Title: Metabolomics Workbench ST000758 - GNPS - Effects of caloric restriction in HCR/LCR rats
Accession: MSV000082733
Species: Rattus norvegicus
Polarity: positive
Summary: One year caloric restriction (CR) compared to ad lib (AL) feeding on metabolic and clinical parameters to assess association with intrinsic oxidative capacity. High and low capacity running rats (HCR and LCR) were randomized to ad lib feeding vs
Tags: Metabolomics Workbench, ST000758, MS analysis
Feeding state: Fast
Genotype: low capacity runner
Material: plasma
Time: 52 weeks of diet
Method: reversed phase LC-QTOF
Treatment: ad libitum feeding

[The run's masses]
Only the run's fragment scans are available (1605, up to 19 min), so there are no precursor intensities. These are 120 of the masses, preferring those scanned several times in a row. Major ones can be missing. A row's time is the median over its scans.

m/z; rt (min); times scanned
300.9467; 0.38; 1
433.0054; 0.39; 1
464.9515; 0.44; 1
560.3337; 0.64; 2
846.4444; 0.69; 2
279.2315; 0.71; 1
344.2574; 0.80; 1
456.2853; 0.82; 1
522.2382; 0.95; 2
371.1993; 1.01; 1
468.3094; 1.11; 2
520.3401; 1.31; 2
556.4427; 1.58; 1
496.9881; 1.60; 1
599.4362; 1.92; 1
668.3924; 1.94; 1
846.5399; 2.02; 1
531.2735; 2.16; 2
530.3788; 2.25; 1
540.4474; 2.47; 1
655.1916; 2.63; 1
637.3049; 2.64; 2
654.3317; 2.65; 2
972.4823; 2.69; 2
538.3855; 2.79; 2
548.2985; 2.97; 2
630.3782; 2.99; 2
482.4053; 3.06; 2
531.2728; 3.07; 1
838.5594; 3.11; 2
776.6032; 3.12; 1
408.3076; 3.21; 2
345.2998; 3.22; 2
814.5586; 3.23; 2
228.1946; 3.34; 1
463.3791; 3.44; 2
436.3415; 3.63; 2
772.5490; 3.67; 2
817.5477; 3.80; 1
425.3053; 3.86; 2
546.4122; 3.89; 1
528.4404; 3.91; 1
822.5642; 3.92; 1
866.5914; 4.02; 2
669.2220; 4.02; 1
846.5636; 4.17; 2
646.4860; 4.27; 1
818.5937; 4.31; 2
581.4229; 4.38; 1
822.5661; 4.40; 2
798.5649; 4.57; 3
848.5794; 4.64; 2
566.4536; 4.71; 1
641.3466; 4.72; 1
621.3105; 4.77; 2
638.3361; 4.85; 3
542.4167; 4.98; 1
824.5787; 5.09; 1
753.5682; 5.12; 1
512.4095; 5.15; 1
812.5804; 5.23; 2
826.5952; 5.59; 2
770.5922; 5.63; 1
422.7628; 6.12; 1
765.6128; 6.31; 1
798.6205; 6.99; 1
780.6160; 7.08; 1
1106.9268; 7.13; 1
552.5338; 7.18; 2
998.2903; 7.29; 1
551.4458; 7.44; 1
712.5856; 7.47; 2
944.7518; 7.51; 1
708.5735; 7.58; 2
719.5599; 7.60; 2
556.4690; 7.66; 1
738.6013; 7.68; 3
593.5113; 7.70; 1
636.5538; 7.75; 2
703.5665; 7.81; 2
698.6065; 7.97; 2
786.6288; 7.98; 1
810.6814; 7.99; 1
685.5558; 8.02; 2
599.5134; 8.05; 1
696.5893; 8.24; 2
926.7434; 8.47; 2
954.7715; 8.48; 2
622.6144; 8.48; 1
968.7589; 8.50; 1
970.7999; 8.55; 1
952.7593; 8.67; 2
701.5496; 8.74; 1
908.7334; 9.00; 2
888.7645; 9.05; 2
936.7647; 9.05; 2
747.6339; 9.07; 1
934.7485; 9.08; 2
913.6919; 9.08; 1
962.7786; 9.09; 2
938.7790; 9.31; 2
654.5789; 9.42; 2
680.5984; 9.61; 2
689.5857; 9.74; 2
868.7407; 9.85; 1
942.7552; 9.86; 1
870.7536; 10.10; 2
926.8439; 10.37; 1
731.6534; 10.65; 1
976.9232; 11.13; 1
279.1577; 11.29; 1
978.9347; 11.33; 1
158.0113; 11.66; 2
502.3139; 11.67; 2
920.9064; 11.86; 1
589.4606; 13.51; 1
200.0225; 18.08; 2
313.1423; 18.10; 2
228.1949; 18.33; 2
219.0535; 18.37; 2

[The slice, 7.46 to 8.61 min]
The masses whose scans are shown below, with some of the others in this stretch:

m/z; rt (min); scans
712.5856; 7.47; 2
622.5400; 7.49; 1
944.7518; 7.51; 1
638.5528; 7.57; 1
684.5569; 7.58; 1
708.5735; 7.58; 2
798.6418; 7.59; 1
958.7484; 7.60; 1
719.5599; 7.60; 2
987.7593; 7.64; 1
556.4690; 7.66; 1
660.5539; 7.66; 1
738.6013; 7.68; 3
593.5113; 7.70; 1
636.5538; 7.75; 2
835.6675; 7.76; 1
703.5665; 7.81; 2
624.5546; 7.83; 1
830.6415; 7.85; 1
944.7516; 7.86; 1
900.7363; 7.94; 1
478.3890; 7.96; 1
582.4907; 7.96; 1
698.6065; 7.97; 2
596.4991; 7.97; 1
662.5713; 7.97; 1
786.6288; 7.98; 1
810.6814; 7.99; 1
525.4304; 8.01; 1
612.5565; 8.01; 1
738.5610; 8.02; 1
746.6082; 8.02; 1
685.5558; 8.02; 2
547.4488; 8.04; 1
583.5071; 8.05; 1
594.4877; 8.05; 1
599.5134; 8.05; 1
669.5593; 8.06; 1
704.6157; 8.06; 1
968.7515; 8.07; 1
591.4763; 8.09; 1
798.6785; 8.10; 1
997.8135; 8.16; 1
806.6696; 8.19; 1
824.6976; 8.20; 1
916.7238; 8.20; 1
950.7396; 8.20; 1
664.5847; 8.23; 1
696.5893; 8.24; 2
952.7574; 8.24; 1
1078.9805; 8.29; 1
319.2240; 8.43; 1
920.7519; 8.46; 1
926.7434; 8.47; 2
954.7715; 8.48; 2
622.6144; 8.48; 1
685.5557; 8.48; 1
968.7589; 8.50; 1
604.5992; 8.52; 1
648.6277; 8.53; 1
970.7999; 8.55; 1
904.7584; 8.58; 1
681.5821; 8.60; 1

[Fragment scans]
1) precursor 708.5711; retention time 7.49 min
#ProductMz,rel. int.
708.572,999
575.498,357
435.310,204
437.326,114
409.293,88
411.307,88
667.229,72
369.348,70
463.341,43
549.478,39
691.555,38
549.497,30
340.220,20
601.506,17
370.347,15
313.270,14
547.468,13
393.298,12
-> The ion is C42H78NO7+.

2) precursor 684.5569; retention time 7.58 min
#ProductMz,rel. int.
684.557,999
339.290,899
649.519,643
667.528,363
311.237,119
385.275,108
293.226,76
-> Level 3: DG 18:1_22:6 | C43H70O5 | [M+NH4]+.
Assigned peaks: m/z 684.557 precursor; m/z 667.528 C43H71O5+ (loss of NH3); m/z 649.519 C43H69O4+ (loss of H2O + NH3); m/z 385.275 C25H37O3+; m/z 339.290 C21H39O3+; m/z 311.237 C22H31O+; m/z 293.226 C22H29+

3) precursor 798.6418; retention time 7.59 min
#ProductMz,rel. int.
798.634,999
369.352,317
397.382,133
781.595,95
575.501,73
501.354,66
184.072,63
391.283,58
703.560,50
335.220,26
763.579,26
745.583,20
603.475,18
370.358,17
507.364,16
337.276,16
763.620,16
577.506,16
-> Tentative composition C46H89NO7P+. The call may need more than this one scan. Confidence 0.63.
Assigned peaks: m/z 798.634 precursor; m/z 703.560 C40H80O7P+ (loss of C6H9N); m/z 603.475 C34H68O6P+ (loss of C12H21NO); m/z 575.501 C37H67O4+; m/z 397.382 C29H49+; m/z 391.283 C24H39O4+; m/z 369.352 C27H45+; m/z 335.220 C20H31O4+; m/z 184.072 C5H15NO4P+

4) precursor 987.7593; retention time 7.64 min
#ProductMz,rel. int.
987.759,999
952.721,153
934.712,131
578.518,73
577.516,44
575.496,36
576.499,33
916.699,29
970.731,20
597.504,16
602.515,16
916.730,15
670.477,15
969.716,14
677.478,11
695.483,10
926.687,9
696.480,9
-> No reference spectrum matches. Formula: undetermined. Losses from the precursor: NH3 to 970.731, H2O + NH3 to 952.721.

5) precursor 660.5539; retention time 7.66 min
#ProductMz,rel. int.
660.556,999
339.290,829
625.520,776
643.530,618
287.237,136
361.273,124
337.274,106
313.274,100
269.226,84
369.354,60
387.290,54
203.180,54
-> [M+NH4]+ of DG 38:5, C41H70O5 (rule-based lipid annotation).
Assigned peaks: m/z 660.556 precursor; m/z 643.530 C41H71O5+ (loss of NH3); m/z 625.520 C41H69O4+ (loss of H2O + NH3); m/z 387.290 C25H39O3+; m/z 369.354 C27H45+; m/z 361.273 C23H37O3+; m/z 339.290 C21H39O3+; m/z 337.274 C21H37O3+; m/z 313.274 C19H37O3+; m/z 287.237 C20H31O+; m/z 269.226 C20H29+; m/z 203.180 C15H23+

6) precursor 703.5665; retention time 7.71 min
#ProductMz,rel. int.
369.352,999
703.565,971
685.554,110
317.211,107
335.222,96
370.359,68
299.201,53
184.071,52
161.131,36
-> The ion is C47H75O4+. Confidence 0.93. Class: Steroids and steroid derivatives.
Assigned peaks: m/z 703.565 precursor; m/z 685.554 C47H73O3+ (loss of H2O); m/z 369.352 C27H45+; m/z 335.222 C20H31O4+; m/z 317.211 C20H29O3+; m/z 299.201 C20H27O2+

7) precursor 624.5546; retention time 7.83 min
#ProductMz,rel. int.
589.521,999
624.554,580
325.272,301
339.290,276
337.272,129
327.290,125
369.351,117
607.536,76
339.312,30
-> Lipid: DG 35:2 (C38H70O5, [M+NH4]+). Sum composition; the individual chains are not resolved.
Assigned peaks: m/z 624.554 precursor; m/z 589.521 C38H69O4+ (loss of H2O + NH3); m/z 339.290 C21H39O3+; m/z 337.272 C21H37O3+; m/z 327.290 C20H39O3+; m/z 325.272 C20H37O3+

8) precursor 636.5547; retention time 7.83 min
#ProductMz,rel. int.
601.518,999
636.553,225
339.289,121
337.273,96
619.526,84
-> C39H74NO5+; most likely C39H70O5 as [M+NH4]+. No structure assigned. Confidence 0.99.
Assigned peaks: m/z 636.553 precursor; m/z 619.526 C39H71O5+ (loss of NH3); m/z 601.518 C39H69O4+ (loss of H2O + NH3); m/z 339.289 C21H39O3+; m/z 337.273 C21H37O3+

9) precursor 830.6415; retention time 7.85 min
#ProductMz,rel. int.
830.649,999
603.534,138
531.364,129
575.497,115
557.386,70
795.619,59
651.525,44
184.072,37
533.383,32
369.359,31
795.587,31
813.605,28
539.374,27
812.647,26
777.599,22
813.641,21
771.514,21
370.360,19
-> Tentative composition C50H89NO6P+. Another ion of the same compound would help confirm this.

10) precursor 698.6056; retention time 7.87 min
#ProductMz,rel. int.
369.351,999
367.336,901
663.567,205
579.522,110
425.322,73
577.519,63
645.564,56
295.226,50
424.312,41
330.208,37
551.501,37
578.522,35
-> [M+NH4]+ of CE 18:2;O2, C45H76O4. Confidence 0.92.
Assigned peaks: m/z 663.567 C45H75O3+ (loss of H2O + NH3); m/z 645.564 C45H73O2+ (loss of 2 H2O + NH3); m/z 577.519 C37H69O4+ (loss of C8H11N); m/z 369.351 C27H45+; m/z 367.336 C27H43+; m/z 295.226 C18H31O3+

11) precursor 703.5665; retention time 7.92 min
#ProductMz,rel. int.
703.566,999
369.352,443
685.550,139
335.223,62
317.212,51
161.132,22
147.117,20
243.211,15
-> The ion is C47H75O4+. Confidence 0.93.
Assigned peaks: m/z 703.566 precursor; m/z 369.352 C27H45+; m/z 335.223 C20H31O4+; m/z 317.212 C20H29O3+; m/z 161.132 C12H17+; m/z 147.117 C11H15+

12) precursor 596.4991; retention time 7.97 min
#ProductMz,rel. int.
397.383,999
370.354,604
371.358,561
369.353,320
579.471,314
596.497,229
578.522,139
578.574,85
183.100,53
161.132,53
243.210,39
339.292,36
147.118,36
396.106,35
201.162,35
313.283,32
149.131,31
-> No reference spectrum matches. Formula: undetermined. Losses from the precursor: NH3 to 579.471. Low-mass fragments fit 161.132 C12H17+.

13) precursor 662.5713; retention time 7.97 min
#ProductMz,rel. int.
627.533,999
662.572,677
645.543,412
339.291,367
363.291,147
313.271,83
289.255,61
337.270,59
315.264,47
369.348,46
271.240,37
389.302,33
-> Fragments are those of a diacylglycerol. Mass fits DG 18:1_20:3, C41H72O5, as [M+NH4]+.
Assigned peaks: m/z 662.572 precursor; m/z 645.543 C41H73O5+ (loss of NH3); m/z 627.533 C41H71O4+ (loss of H2O + NH3); m/z 363.291 C23H39O3+; m/z 339.291 C21H39O3+

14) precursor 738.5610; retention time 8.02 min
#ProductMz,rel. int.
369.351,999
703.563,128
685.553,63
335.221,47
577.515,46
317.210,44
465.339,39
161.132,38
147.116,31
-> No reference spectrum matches. Candidate ion formulas, none certain: C41H76N3O8+, score 0.15.

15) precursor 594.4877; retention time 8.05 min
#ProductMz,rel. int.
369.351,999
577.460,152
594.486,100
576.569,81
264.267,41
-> The ion is C39H64NO3+. Confidence 0.98.
Assigned peaks: m/z 594.486 precursor; m/z 577.460 C39H61O3+ (loss of NH3); m/z 369.351 C27H45+; m/z 264.267 C18H34N+

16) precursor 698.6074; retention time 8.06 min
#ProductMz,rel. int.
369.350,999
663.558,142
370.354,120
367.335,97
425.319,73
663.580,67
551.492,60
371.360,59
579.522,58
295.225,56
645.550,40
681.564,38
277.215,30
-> C45H80NO4+; most likely C45H76O4 as [M+NH4]+. No structure assigned. Confidence 0.92. Class: Steroids and steroid derivatives.
Assigned peaks: m/z 369.350 C27H45+; m/z 367.335 C27H43+; m/z 295.225 C18H31O3+

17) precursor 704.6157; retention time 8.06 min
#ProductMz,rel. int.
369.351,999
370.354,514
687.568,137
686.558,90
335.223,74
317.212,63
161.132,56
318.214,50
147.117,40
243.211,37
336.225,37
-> A weak lead: Cer 42:1;O4, C42H83NO5, [M+Na]+. Another ion of the same compound would help confirm this. Confidence 0.66.
Assigned peaks: m/z 161.132 C12H17+

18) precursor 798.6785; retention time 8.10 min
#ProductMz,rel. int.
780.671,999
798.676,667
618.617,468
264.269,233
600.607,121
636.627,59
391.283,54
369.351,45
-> Ion C47H92NO8+; neutral C47H91NO8, RDBE 3; structure open.
Assigned peaks: m/z 798.676 precursor; m/z 780.671 C47H90NO7+ (loss of H2O); m/z 636.627 C41H82NO3+ (loss of C6H10O5); m/z 618.617 C41H80NO2+ (loss of C6H12O6); m/z 600.607 C41H78NO+ (loss of C6H14O7); m/z 391.283 C24H39O4+; m/z 369.351 C27H45+; m/z 264.269 C18H34N+

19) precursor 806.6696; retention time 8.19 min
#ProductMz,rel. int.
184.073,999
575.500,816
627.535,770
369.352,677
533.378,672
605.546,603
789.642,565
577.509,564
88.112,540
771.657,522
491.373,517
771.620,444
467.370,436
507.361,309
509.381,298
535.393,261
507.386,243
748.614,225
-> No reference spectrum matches. Formula: undetermined. Losses from the precursor: NH3 to 789.642. Low-mass fragments fit 88.112 C5H14N+.

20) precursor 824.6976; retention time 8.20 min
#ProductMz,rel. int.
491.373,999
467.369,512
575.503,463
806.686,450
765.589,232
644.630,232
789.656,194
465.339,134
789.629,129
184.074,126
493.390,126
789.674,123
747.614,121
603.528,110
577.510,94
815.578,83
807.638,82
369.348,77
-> Tentative composition C49H94NO8+. The call may need more than this one scan.

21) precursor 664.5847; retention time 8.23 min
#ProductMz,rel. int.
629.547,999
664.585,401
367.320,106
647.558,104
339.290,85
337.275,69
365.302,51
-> C41H78NO5+; most likely C41H74O5 as [M+NH4]+. No structure assigned. Confidence 0.99.
Assigned peaks: m/z 664.585 precursor; m/z 647.558 C41H75O5+ (loss of NH3); m/z 629.547 C41H73O4+ (loss of H2O + NH3); m/z 367.320 C23H43O3+; m/z 339.290 C21H39O3+; m/z 337.275 C21H37O3+

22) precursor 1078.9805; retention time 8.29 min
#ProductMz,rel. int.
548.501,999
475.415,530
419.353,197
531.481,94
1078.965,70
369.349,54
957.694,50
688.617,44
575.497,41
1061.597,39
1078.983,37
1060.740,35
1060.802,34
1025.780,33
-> Tentative composition C70H128NO6+. Another ion of the same compound would help confirm this.

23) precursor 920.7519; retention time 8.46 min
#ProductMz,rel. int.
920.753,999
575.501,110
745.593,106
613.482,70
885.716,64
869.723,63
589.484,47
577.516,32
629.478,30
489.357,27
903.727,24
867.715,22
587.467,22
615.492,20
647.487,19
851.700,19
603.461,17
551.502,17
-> Tentative composition C55H102NO9+. Confidence 0.78.
Assigned peaks: m/z 920.753 precursor; m/z 903.727 C55H99O9+ (loss of NH3); m/z 885.716 C55H97O8+ (loss of H2O + NH3); m/z 867.715 C51H97NO9+•; m/z 851.700 C51H95O9+ (loss of C4H7N); m/z 745.593 C46H81O7+ (loss of C9H21NO2); m/z 647.487 C39H67O7+; m/z 603.461 C37H63O6+; m/z 589.484 C37H65O5+; m/z 587.467 C37H63O5+; m/z 577.516 C37H69O4+; m/z 575.501 C37H67O4+; m/z 551.502 C35H67O4+; m/z 489.357 C30H49O5+

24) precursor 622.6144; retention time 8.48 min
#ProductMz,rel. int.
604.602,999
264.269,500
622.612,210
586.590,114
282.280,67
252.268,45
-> Level 3: Cer 18:1;O2/22:0 | C40H79NO3 | [M+H]+. Double-bond positions are not determined.
Assigned peaks: m/z 622.612 precursor; m/z 604.602 C40H78NO2+ (loss of H2O); m/z 586.590 C40H76NO+ (loss of 2 H2O); m/z 282.280 C18H36NO+; m/z 264.269 C18H34N+; m/z 252.268 C17H34N+

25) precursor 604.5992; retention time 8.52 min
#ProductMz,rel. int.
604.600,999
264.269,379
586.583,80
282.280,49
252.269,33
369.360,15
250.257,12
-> Appears at about the same time as scan 24, and together they fit one molecule, C40H79NO3, as [M+H]+ there and [M+H-H2O]+ here. So this ion is probably C40H78NO2+.
Assigned peaks: m/z 604.600 precursor; m/z 282.280 C18H36NO+; m/z 264.269 C18H34N+; m/z 252.269 C17H34N+

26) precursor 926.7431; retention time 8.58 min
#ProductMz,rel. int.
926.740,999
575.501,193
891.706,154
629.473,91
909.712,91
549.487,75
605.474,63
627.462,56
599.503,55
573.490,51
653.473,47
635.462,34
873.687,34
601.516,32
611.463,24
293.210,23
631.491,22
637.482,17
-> The ion is C55H101NNaO8+. Another ion of the same compound would help confirm this. Confidence 0.96.
Assigned peaks: m/z 926.740 precursor; m/z 909.712 C55H98NaO8+ (loss of NH3); m/z 653.473 C39H66NaO6+; m/z 637.482 C39H66NaO5+; m/z 629.473 C37H66NaO6+; m/z 627.462 C37H64NaO6+; m/z 611.463 C37H64NaO5+; m/z 605.474 C35H66NaO6+

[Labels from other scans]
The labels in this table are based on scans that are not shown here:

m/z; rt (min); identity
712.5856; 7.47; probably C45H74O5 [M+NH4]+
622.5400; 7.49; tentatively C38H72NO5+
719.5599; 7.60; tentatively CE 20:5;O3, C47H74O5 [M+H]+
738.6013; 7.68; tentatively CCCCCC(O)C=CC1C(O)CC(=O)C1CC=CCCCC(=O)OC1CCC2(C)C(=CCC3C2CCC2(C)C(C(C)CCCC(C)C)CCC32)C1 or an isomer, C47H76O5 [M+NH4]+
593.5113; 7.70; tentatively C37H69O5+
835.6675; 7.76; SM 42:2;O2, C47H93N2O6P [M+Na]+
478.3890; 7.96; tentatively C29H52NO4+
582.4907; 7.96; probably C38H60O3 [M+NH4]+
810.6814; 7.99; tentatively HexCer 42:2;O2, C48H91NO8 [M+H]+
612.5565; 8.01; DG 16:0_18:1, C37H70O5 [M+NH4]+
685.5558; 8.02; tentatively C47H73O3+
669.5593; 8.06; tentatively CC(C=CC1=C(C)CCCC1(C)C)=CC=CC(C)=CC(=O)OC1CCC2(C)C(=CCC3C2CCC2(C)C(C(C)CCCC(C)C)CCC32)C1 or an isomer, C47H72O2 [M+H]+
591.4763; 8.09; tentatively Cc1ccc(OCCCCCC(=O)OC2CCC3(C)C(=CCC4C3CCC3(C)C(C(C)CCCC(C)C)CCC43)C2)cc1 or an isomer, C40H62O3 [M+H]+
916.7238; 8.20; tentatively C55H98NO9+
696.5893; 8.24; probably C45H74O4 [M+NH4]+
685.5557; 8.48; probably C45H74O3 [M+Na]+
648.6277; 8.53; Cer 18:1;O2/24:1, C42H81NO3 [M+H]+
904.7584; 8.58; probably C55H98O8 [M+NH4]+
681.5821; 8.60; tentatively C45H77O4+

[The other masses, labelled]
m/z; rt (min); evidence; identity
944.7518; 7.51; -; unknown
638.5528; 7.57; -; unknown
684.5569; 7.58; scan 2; DG 18:1_22:6, C43H70O5 [M+NH4]+
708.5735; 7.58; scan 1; probably C42H78NO7+
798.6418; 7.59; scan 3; tentatively C46H89NO7P+
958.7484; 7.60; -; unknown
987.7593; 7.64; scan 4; unknown
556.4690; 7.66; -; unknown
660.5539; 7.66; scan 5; DG 38:5, C41H70O5 [M+NH4]+
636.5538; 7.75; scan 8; probably C39H70O5 [M+NH4]+
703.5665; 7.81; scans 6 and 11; C47H75O4+
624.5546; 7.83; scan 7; DG 35:2, C38H70O5 [M+NH4]+
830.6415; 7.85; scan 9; tentatively C50H89NO6P+
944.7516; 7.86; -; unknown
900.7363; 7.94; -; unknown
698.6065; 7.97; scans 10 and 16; CE 18:2;O2, C45H76O4 [M+NH4]+
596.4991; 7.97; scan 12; unknown
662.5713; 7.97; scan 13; DG 18:1_20:3, C41H72O5 [M+NH4]+
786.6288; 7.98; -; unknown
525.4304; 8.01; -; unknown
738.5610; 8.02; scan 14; unknown
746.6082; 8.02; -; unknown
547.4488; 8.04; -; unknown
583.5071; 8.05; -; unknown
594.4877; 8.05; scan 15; C39H64NO3+
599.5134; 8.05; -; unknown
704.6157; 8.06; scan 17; tentatively Cer 42:1;O4, C42H83NO5 [M+Na]+
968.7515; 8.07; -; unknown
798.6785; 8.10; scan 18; C47H92NO8+
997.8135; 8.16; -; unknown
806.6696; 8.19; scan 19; unknown
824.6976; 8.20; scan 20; tentatively C49H94NO8+
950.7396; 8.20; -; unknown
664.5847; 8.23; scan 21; probably C41H74O5 [M+NH4]+
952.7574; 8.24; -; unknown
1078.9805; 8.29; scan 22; tentatively C70H128NO6+
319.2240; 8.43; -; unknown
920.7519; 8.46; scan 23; tentatively C55H102NO9+
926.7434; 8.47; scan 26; probably C55H101NNaO8+
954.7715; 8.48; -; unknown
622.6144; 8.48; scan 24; Cer 18:1;O2/22:0, C40H79NO3 [M+H]+
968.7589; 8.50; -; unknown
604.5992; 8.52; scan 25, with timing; probably [M+H-H2O]+ of the molecule that gives 622.6144 (Cer 18:1;O2/22:0)
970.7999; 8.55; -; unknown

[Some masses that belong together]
- At 8.48 min, 2 masses probably come from one molecule, Cer 18:1;O2/22:0 (C40H79NO3): 622.6144 [M+H]+ and 604.5992 [M+H-H2O]+.